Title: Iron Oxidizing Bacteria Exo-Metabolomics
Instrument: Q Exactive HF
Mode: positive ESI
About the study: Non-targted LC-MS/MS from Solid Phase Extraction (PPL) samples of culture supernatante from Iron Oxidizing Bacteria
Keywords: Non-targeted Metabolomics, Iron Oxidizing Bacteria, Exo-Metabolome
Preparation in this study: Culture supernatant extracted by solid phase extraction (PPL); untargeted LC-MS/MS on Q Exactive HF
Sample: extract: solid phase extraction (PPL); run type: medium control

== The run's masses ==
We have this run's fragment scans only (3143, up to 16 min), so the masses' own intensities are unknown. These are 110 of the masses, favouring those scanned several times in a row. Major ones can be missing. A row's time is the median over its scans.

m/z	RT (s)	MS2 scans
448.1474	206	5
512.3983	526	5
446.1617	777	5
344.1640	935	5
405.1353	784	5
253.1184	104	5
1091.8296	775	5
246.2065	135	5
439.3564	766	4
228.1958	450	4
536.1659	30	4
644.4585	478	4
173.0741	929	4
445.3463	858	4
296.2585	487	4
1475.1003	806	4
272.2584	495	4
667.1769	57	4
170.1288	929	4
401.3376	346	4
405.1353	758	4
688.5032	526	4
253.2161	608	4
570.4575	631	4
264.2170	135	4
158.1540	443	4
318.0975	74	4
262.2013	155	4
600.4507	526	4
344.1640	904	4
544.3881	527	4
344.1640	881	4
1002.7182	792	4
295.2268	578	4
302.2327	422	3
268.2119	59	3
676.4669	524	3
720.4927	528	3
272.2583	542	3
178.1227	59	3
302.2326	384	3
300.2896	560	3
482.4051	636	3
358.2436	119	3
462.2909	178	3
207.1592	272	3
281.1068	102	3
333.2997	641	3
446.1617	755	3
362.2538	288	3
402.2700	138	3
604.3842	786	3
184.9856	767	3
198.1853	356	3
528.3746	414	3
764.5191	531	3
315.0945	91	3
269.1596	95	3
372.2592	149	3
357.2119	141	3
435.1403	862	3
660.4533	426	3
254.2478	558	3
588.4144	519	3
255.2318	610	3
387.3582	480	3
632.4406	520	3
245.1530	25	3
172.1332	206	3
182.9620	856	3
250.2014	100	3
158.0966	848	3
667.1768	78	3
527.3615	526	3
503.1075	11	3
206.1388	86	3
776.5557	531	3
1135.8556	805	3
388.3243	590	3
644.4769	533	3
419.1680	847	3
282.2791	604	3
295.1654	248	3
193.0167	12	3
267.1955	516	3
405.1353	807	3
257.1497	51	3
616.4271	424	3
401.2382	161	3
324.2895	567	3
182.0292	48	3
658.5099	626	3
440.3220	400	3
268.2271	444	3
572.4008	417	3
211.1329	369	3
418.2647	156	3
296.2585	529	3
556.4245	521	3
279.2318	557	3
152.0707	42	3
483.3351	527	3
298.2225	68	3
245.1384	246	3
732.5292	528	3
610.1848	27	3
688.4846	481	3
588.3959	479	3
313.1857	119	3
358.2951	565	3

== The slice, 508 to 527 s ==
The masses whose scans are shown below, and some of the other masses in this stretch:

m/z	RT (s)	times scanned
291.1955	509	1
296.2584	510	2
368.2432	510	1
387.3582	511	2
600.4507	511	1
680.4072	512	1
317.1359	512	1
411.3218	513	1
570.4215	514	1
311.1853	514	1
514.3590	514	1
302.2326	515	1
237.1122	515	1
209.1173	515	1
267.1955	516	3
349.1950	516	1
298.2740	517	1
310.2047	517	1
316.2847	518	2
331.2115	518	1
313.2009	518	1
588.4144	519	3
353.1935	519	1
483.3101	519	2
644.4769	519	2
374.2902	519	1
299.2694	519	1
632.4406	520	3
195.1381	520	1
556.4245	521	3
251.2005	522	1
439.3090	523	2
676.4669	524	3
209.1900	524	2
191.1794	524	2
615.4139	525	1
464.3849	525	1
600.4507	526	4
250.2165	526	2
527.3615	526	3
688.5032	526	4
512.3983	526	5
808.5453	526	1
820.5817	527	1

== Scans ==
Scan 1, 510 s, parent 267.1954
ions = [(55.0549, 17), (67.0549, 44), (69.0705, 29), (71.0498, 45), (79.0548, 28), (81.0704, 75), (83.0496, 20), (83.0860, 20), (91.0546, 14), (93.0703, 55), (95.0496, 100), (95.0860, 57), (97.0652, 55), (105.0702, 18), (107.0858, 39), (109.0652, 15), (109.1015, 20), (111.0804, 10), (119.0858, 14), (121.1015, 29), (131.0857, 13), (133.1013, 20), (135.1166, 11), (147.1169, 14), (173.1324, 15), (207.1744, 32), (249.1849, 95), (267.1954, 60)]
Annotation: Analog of FA 18:2;O; mass difference -30.0470, -C2H6. Ion C16H27O3+, neutral C16H26O3. The scaffold is a hypothesis.
Peaks: 267.1954 C16H27O3+ (precursor); 249.1849 C16H25O2+ (loss of H2O); 173.1324 C13H17+; 147.1169 C11H15+; 135.1166 C10H15+; 133.1013 C10H13+; 131.0857 C10H11+; 121.1015 C9H13+; 119.0858 C9H11+; 111.0804 C7H11O+; 109.1015 C8H13+; 109.0652 C7H9O+; 107.0858 C8H11+; 105.0702 C8H9+; 97.0652 C6H9O+; 95.0860 C7H11+; 95.0496 C6H7O+; 93.0703 C7H9+; 91.0546 C7H7+; 83.0860 C6H11+; 83.0496 C5H7O+; 81.0704 C6H9+; 79.0548 C6H7+; 71.0498 C4H7O+; 69.0705 C5H9+; 67.0549 C5H7+; 55.0549 C4H7+

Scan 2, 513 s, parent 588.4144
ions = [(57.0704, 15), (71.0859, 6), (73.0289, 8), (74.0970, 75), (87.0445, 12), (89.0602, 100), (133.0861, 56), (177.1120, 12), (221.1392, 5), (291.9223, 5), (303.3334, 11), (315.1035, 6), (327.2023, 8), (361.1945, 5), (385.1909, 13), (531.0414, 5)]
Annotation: Small ions: 133.0861 C6H13O3+, 89.0602 C4H9O2+, 87.0445 C4H7O2+, 74.0970 C4H12N+, 73.0289 C3H5O2+, 71.0859 C5H11+, 57.0704 C4H9+. Formula: undetermined. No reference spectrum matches.

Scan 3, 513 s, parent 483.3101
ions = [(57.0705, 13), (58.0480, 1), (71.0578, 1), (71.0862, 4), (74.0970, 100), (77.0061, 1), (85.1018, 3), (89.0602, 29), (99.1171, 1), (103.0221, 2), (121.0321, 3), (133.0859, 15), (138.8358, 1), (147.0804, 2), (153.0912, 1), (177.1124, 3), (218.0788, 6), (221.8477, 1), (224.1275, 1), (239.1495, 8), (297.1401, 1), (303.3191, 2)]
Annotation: Small ions: 133.0859 C6H13O3+, 89.0602 C4H9O2+, 74.0970 C4H12N+, 57.0705 C4H9+. Formula: undetermined. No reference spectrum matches.

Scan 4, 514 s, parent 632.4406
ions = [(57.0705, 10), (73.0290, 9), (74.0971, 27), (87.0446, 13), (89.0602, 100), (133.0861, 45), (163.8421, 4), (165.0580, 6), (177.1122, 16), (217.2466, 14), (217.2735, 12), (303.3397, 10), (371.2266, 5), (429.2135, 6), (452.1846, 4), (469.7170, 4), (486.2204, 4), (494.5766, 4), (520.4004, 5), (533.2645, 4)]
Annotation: Tentative composition C30H64NO12+. What was isolated is the M+2 isotope of that ion. (p = 0.53)

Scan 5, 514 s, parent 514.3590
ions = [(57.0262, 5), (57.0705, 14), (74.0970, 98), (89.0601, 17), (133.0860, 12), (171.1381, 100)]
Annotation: The ion is C24H52NO10+. (p = 1.00).
Peaks: 171.1381 C10H19O2+; 133.0860 C6H13O3+; 89.0601 C4H9O2+; 57.0705 C4H9+

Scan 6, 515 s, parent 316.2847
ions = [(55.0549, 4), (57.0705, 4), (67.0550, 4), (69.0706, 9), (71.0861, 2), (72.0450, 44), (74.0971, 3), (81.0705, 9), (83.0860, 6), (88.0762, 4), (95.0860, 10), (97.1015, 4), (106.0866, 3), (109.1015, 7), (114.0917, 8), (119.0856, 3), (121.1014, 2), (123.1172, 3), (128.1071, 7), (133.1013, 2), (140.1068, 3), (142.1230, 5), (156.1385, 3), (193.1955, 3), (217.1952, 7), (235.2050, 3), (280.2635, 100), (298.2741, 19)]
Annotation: The ion is C18H38NO3+. (p = 0.99).
Peaks: 280.2635 C18H34NO+ (loss of 2 H2O); 217.1952 C16H25+; 142.1230 C8H16NO+; 128.1071 C7H14NO+; 114.0917 C6H12NO+; 109.1015 C8H13+; 97.1015 C7H13+; 95.0860 C7H11+; 88.0762 C4H10NO+; 83.0860 C6H11+; 81.0705 C6H9+; 72.0450 C3H6NO+; 69.0706 C5H9+; 67.0550 C5H7+

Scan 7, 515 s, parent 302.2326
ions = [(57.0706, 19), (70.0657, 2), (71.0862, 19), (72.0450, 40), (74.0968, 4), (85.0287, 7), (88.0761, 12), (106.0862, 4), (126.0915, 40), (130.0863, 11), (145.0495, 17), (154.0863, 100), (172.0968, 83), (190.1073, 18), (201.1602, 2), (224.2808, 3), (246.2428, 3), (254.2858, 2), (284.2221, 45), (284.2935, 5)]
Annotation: Ion C16H32NO4+, likely [M+H]+ of C16H31NO4; structure open. (p = 0.95).
Peaks: 284.2221 C16H30NO3+ (loss of H2O); 190.1073 C8H16NO4+; 172.0968 C8H14NO3+; 154.0863 C8H12NO2+; 145.0495 C6H9O4+; 130.0863 C6H12NO2+; 126.0915 C7H12NO+; 88.0761 C4H10NO+; 85.0287 C4H5O2+; 72.0450 C3H6NO+; 71.0862 C5H11+; 57.0706 C4H9+

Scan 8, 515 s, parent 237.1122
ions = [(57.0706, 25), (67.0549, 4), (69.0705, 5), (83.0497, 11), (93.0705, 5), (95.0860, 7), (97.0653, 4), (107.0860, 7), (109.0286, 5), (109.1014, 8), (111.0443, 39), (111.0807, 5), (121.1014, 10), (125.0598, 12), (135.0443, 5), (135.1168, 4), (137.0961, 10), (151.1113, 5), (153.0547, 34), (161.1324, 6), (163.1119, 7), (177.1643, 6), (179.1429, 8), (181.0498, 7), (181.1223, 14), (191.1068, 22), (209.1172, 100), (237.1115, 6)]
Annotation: The ion is C13H17O4+. (p = 0.99).
Peaks: 237.1115 C13H17O4+ (precursor); 209.1172 C12H17O3+ (loss of CO); 191.1068 C12H15O2+ (loss of CH2O2); 181.1223 C11H17O2+ (loss of C2O2); 181.0498 C9H9O4+ (loss of C4H8); 163.1119 C11H15O+ (loss of C2H2O3); 153.0547 C8H9O3+ (loss of C5H8O); 137.0961 C9H13O+; 135.1168 C10H15+; 135.0443 C8H7O2+; 125.0598 C7H9O2+; 121.1014 C9H13+; 111.0807 C7H11O+; 111.0443 C6H7O2+; 109.1014 C8H13+; 109.0286 C6H5O2+; 107.0860 C8H11+; 97.0653 C6H9O+; 95.0860 C7H11+; 93.0705 C7H9+; 83.0497 C5H7O+; 69.0705 C5H9+; 67.0549 C5H7+; 57.0706 C4H9+
Structure candidates for C13H16O4 [M+H]+, most likely first: CC1(C)CC(=O)C2=C(C1)OC1OC(=O)CC21C: 0.11; CC1(C)CC(=O)C2=C(C1)OC1(CCC(=O)O1)C2: 0.06; other: 0.83

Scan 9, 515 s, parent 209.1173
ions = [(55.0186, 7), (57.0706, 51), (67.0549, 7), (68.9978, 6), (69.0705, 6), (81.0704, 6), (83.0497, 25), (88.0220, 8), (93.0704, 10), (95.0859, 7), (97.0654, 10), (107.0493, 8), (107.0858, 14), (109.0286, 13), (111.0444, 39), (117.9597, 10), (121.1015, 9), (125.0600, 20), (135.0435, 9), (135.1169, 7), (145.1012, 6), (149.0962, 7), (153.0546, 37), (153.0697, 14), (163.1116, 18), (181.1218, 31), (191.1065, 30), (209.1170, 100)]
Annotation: The ion is C12H17O3+. (p = 1.00).
Peaks: 209.1170 C12H17O3+ (precursor); 191.1065 C12H15O2+ (loss of H2O); 163.1116 C11H15O+ (loss of CH2O2); 153.0546 C8H9O3+ (loss of C4H8); 149.0962 C10H13O+ (loss of C2H4O2); 145.1012 C11H13+ (loss of CH2O2 + H2O); 135.1169 C10H15+ (loss of C2H2O3); 125.0600 C7H9O2+ (loss of C5H8O); 121.1015 C9H13+ (loss of C3H4O3); 111.0444 C6H7O2+ (loss of C6H10O); 109.0286 C6H5O2+; 107.0858 C8H11+; 107.0493 C7H7O+; 97.0654 C6H9O+; 95.0859 C7H11+; 93.0704 C7H9+; 83.0497 C5H7O+; 81.0704 C6H9+; 69.0705 C5H9+; 68.9978 C3HO2+; 67.0549 C5H7+; 57.0706 C4H9+; 55.0186 C3H3O+

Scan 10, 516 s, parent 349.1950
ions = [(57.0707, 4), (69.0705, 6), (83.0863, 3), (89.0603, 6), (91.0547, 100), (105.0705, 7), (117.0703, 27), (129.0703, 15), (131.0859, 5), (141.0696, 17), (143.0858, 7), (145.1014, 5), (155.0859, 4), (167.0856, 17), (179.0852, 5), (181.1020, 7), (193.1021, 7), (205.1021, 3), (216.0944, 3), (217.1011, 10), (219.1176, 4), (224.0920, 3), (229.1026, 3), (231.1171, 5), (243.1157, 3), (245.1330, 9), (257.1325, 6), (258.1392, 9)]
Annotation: Tentative composition C27H25+. (p = 0.58).
Peaks: 257.1325 C20H17+ (loss of C7H8); 245.1330 C19H17+; 231.1171 C18H15+; 219.1176 C17H15+; 217.1011 C17H13+; 193.1021 C15H13+; 181.1020 C14H13+; 179.0852 C14H11+; 167.0856 C13H11+; 145.1014 C11H13+; 143.0858 C11H11+; 141.0696 C11H9+; 131.0859 C10H11+; 129.0703 C10H9+; 117.0703 C9H9+; 105.0705 C8H9+; 91.0547 C7H7+; 69.0705 C5H9+; 57.0707 C4H9+

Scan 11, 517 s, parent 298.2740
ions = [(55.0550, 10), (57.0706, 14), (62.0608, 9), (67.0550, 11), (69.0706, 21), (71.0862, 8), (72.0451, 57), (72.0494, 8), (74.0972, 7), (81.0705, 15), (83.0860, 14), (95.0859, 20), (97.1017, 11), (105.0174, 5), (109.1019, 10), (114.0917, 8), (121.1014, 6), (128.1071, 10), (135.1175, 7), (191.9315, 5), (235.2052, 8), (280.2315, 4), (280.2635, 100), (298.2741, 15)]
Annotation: The ion is C18H36NO2+. (p = 0.99).
Peaks: 298.2741 C18H36NO2+ (precursor); 280.2635 C18H34NO+ (loss of H2O); 135.1175 C10H15+; 128.1071 C7H14NO+; 121.1014 C9H13+; 114.0917 C6H12NO+; 109.1019 C8H13+; 97.1017 C7H13+; 95.0859 C7H11+; 83.0860 C6H11+; 81.0705 C6H9+; 74.0972 C4H12N+; 72.0451 C3H6NO+; 71.0862 C5H11+; 69.0706 C5H9+; 67.0550 C5H7+; 62.0608 C2H8NO+; 57.0706 C4H9+; 55.0550 C4H7+

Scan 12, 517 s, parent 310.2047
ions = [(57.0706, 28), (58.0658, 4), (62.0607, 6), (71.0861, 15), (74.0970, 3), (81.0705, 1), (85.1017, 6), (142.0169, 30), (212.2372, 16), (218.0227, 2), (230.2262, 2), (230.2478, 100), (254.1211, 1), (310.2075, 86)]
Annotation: Ion C14H32NO4S+, likely [M+H]+ of C14H31NO4S; structure open. (p = 0.92).
Peaks: 310.2075 C14H32NO4S+ (precursor); 230.2478 C14H32NO+ (loss of SO3); 212.2372 C14H30N+ (loss of H2O4S); 142.0169 C2H8NO4S+; 85.1017 C6H13+; 71.0861 C5H11+; 62.0607 C2H8NO+; 58.0658 C3H8N+; 57.0706 C4H9+

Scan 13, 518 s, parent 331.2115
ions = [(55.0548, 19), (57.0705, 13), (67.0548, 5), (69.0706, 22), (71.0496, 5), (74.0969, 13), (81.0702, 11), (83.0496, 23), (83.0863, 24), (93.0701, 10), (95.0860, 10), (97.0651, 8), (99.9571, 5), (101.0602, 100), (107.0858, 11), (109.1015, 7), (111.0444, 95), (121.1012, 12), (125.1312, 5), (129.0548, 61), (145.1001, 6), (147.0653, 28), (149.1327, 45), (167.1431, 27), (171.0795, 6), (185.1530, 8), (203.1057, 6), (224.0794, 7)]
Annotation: Ion C17H31O6+, likely [M+H]+ of C17H30O6; structure open. (p = 0.96).
Peaks: 167.1431 C11H19O+; 149.1327 C11H17+; 147.0653 C6H11O4+; 129.0548 C6H9O3+; 121.1012 C9H13+; 111.0444 C6H7O2+; 109.1015 C8H13+; 107.0858 C8H11+; 101.0602 C5H9O2+; 97.0651 C6H9O+; 95.0860 C7H11+; 93.0701 C7H9+; 83.0863 C6H11+; 83.0496 C5H7O+; 81.0702 C6H9+; 71.0496 C4H7O+; 69.0706 C5H9+; 67.0548 C5H7+; 57.0705 C4H9+; 55.0548 C4H7+
Structure candidates for C17H30O6 [M+H]+, most likely first: O=C(O)CCCCCCCCCCOC(=O)CCCCC(=O)O (in silico): 0.08; CCCCCCCCC(CC(=O)O)OC(=O)CCCCC(=O)O (in silico): 0.03; other: 0.89

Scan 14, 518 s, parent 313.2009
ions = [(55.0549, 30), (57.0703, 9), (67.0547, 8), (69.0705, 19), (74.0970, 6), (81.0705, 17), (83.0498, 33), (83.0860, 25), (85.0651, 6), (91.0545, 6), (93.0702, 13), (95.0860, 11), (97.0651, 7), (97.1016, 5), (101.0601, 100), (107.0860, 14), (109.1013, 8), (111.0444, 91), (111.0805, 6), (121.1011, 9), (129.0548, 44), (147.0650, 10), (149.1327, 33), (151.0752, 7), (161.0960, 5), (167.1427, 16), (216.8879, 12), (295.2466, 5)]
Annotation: Appears at about the same time as scan 13, and the two masses fit one molecule, C17H30O6, as [M+H]+ there and [M+H-H2O]+ here. The ion is then C17H29O5+.
Peaks: 167.1427 C11H19O+; 161.0960 C11H13O+; 151.0752 C9H11O2+; 149.1327 C11H17+; 147.0650 C6H11O4+; 129.0548 C6H9O3+; 121.1011 C9H13+; 111.0805 C7H11O+; 111.0444 C6H7O2+; 109.1013 C8H13+; 107.0860 C8H11+; 101.0601 C5H9O2+; 97.1016 C7H13+; 97.0651 C6H9O+; 95.0860 C7H11+; 93.0702 C7H9+; 91.0545 C7H7+; 85.0651 C5H9O+; 83.0860 C6H11+; 83.0498 C5H7O+; 81.0705 C6H9+; 69.0705 C5H9+; 67.0547 C5H7+; 57.0703 C4H9+; 55.0549 C4H7+

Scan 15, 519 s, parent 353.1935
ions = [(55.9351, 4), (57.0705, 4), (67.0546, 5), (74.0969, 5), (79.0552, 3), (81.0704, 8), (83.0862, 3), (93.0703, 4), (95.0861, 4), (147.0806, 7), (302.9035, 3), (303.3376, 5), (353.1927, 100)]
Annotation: Appears at about the same time as scan 13, and together they fit one molecule, C17H30O6, as [M+H]+ there and [M+Na]+ here. The ion is then C17H30NaO6+.
Peaks: 353.1927 C17H30NaO6+ (precursor); 147.0806 C10H11O+; 95.0861 C7H11+; 93.0703 C7H9+; 83.0862 C6H11+; 81.0704 C6H9+; 79.0552 C6H7+; 67.0546 C5H7+; 57.0705 C4H9+

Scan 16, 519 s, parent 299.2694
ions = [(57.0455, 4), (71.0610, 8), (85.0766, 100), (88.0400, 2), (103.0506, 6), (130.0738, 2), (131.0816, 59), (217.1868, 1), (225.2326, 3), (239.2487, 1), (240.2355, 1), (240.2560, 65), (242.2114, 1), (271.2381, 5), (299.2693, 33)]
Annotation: Ion C17H35N2O2+, likely [M+H]+ of C17H34N2O2; structure open. (p = 0.81).
Peaks: 299.2693 C17H35N2O2+ (precursor); 271.2381 C15H31N2O2+ (loss of C2H4); 131.0816 C5H11N2O2+; 103.0506 C3H7N2O2+; 85.0766 C4H9N2+; 71.0610 C3H7N2+

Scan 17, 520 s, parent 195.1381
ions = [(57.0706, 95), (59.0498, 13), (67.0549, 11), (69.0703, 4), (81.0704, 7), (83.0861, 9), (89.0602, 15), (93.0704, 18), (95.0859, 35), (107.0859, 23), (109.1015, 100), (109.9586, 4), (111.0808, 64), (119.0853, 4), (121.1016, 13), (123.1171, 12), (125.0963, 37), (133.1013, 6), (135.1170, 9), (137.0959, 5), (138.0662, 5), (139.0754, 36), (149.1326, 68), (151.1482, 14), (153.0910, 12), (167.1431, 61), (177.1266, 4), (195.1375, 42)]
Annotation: The ion is C12H19O2+. (p = 1.00).
Peaks: 195.1375 C12H19O2+ (precursor); 167.1431 C11H19O+ (loss of CO); 153.0910 C9H13O2+ (loss of C3H6); 151.1482 C11H19+ (loss of CO2); 149.1326 C11H17+ (loss of CH2O2); 139.0754 C8H11O2+ (loss of C4H8); 137.0959 C9H13O+ (loss of C3H6O); 135.1170 C10H15+ (loss of C2H4O2); 133.1013 C10H13+ (loss of C2H6O2); 125.0963 C8H13O+ (loss of C4H6O); 123.1171 C9H15+ (loss of C3H4O2); 121.1016 C9H13+ (loss of C3H6O2); 111.0808 C7H11O+ (loss of C5H8O); 109.1015 C8H13+ (loss of C4H6O2); 107.0859 C8H11+ (loss of C4H8O2); 95.0859 C7H11+; 93.0704 C7H9+; 83.0861 C6H11+; 81.0704 C6H9+; 67.0549 C5H7+; 59.0498 C3H7O+; 57.0706 C4H9+

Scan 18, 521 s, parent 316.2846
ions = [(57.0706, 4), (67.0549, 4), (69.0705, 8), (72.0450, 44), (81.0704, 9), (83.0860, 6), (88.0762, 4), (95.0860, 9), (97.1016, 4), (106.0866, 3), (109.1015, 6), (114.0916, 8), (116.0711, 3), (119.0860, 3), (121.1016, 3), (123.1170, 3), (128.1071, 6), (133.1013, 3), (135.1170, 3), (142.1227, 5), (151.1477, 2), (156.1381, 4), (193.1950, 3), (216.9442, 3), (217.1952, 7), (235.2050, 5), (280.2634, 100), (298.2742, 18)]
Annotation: The ion is C18H38NO3+.

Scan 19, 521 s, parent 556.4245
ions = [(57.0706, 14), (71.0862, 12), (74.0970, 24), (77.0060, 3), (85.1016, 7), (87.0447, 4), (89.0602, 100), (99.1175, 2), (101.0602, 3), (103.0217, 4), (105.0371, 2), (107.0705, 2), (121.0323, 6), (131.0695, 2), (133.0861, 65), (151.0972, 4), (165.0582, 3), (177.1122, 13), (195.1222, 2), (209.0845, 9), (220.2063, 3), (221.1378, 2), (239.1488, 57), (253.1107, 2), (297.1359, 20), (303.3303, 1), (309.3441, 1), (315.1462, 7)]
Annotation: Small ions: 133.0861 C6H13O3+, 89.0602 C4H9O2+, 85.1016 C6H13+, 74.0970 C4H12N+, 71.0862 C5H11+. Formula: undetermined. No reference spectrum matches.

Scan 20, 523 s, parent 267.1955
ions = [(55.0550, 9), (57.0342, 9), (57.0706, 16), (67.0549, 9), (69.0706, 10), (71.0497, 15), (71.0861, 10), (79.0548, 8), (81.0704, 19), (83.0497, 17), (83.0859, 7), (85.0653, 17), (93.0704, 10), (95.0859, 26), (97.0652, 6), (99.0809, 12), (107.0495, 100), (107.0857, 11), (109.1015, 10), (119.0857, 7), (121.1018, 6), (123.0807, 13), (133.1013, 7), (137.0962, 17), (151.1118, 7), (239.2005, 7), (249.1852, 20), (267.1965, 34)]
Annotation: The ion is C16H27O3+. (p = 1.00).
Peaks: 267.1965 C16H27O3+ (precursor); 249.1852 C16H25O2+ (loss of H2O); 239.2005 C15H27O2+ (loss of CO); 151.1118 C10H15O+; 137.0962 C9H13O+; 133.1013 C10H13+; 123.0807 C8H11O+; 121.1018 C9H13+; 119.0857 C9H11+; 109.1015 C8H13+; 107.0857 C8H11+; 107.0495 C7H7O+; 99.0809 C6H11O+; 97.0652 C6H9O+; 95.0859 C7H11+; 93.0704 C7H9+; 85.0653 C5H9O+; 83.0859 C6H11+; 83.0497 C5H7O+; 81.0704 C6H9+; 79.0548 C6H7+; 71.0861 C5H11+; 71.0497 C4H7O+; 69.0706 C5H9+; 67.0549 C5H7+; 57.0706 C4H9+; 57.0342 C3H5O+; 55.0550 C4H7+

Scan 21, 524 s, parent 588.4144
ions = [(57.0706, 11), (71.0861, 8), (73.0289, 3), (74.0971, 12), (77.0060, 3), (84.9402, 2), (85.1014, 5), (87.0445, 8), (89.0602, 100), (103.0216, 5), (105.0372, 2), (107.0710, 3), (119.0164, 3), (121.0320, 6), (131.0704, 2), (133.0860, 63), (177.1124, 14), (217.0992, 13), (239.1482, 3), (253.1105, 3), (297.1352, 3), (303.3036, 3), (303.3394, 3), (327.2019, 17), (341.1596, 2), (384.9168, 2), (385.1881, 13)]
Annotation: Small ions: 133.0860 C6H13O3+, 89.0602 C4H9O2+, 87.0445 C4H7O2+, 74.0971 C4H12N+, 71.0861 C5H11+. Formula: undetermined. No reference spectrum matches.

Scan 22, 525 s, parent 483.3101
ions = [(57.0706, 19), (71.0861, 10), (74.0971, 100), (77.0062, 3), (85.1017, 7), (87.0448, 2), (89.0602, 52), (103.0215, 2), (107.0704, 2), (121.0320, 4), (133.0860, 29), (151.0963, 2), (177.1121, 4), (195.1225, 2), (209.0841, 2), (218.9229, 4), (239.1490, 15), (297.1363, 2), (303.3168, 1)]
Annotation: Small ions: 133.0860 C6H13O3+, 89.0602 C4H9O2+, 85.1017 C6H13+, 74.0971 C4H12N+, 71.0861 C5H11+. Formula: undetermined. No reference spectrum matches.

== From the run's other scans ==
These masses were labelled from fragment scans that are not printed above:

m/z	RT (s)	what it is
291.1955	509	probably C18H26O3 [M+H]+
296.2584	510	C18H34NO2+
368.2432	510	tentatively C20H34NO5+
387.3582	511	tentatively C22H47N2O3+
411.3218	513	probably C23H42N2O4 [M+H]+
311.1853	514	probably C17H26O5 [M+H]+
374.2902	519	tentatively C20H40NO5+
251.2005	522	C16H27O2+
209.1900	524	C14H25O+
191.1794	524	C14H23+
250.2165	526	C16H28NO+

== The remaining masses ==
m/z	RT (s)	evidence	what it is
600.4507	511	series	likely an ethoxylated polymer, one of a series 44.026 Da apart in neutral mass
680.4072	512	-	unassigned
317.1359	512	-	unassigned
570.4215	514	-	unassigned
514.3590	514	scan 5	C24H52NO10+
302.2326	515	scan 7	probably C16H31NO4 [M+H]+
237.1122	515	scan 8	C13H17O4+
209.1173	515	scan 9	C12H17O3+
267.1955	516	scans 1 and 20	C16H27O3+
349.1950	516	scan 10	tentatively C27H25+
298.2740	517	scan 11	C18H36NO2+
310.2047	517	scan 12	probably C14H31NO4S [M+H]+
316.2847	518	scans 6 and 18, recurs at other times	C18H38NO3+ (perhaps background, or a peak's tail)
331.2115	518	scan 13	probably C17H30O6 [M+H]+
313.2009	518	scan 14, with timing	probably [M+H-H2O]+ of the molecule that gives 331.2115 (C17H30O6)
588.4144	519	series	likely an ethoxylated polymer, one of a series 44.026 Da apart in neutral mass
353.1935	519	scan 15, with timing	probably [M+Na]+ of the molecule that gives 331.2115 (C17H30O6)
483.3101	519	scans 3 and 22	unassigned
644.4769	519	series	likely an ethoxylated polymer, one of a series 44.026 Da apart in neutral mass
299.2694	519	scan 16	probably C17H34N2O2 [M+H]+
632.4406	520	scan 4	perhaps an isotope peak of C30H64NO12+, in a PEG-type series, so probably a contaminant
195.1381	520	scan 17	C12H19O2+
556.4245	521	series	likely an ethoxylated polymer, one of a series 44.026 Da apart in neutral mass
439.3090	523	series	likely an ethoxylated polymer, one of a series 44.026 Da apart in neutral mass
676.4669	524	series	likely an ethoxylated polymer, one of a series 44.026 Da apart in neutral mass
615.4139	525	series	likely an ethoxylated polymer, one of a series 44.026 Da apart in neutral mass
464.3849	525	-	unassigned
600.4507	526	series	likely an ethoxylated polymer, one of a series 44.026 Da apart in neutral mass
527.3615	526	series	likely an ethoxylated polymer, one of a series 44.026 Da apart in neutral mass
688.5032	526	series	likely an ethoxylated polymer, one of a series 44.026 Da apart in neutral mass
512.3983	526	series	likely an ethoxylated polymer, one of a series 44.026 Da apart in neutral mass
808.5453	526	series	likely an ethoxylated polymer, one of a series 44.026 Da apart in neutral mass
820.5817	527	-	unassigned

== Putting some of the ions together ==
- At 518 s, 3 masses probably come from one molecule, C17H30O6: 331.2115 [M+H]+, 353.1935 [M+Na]+ and 313.2009 [M+H-H2O]+.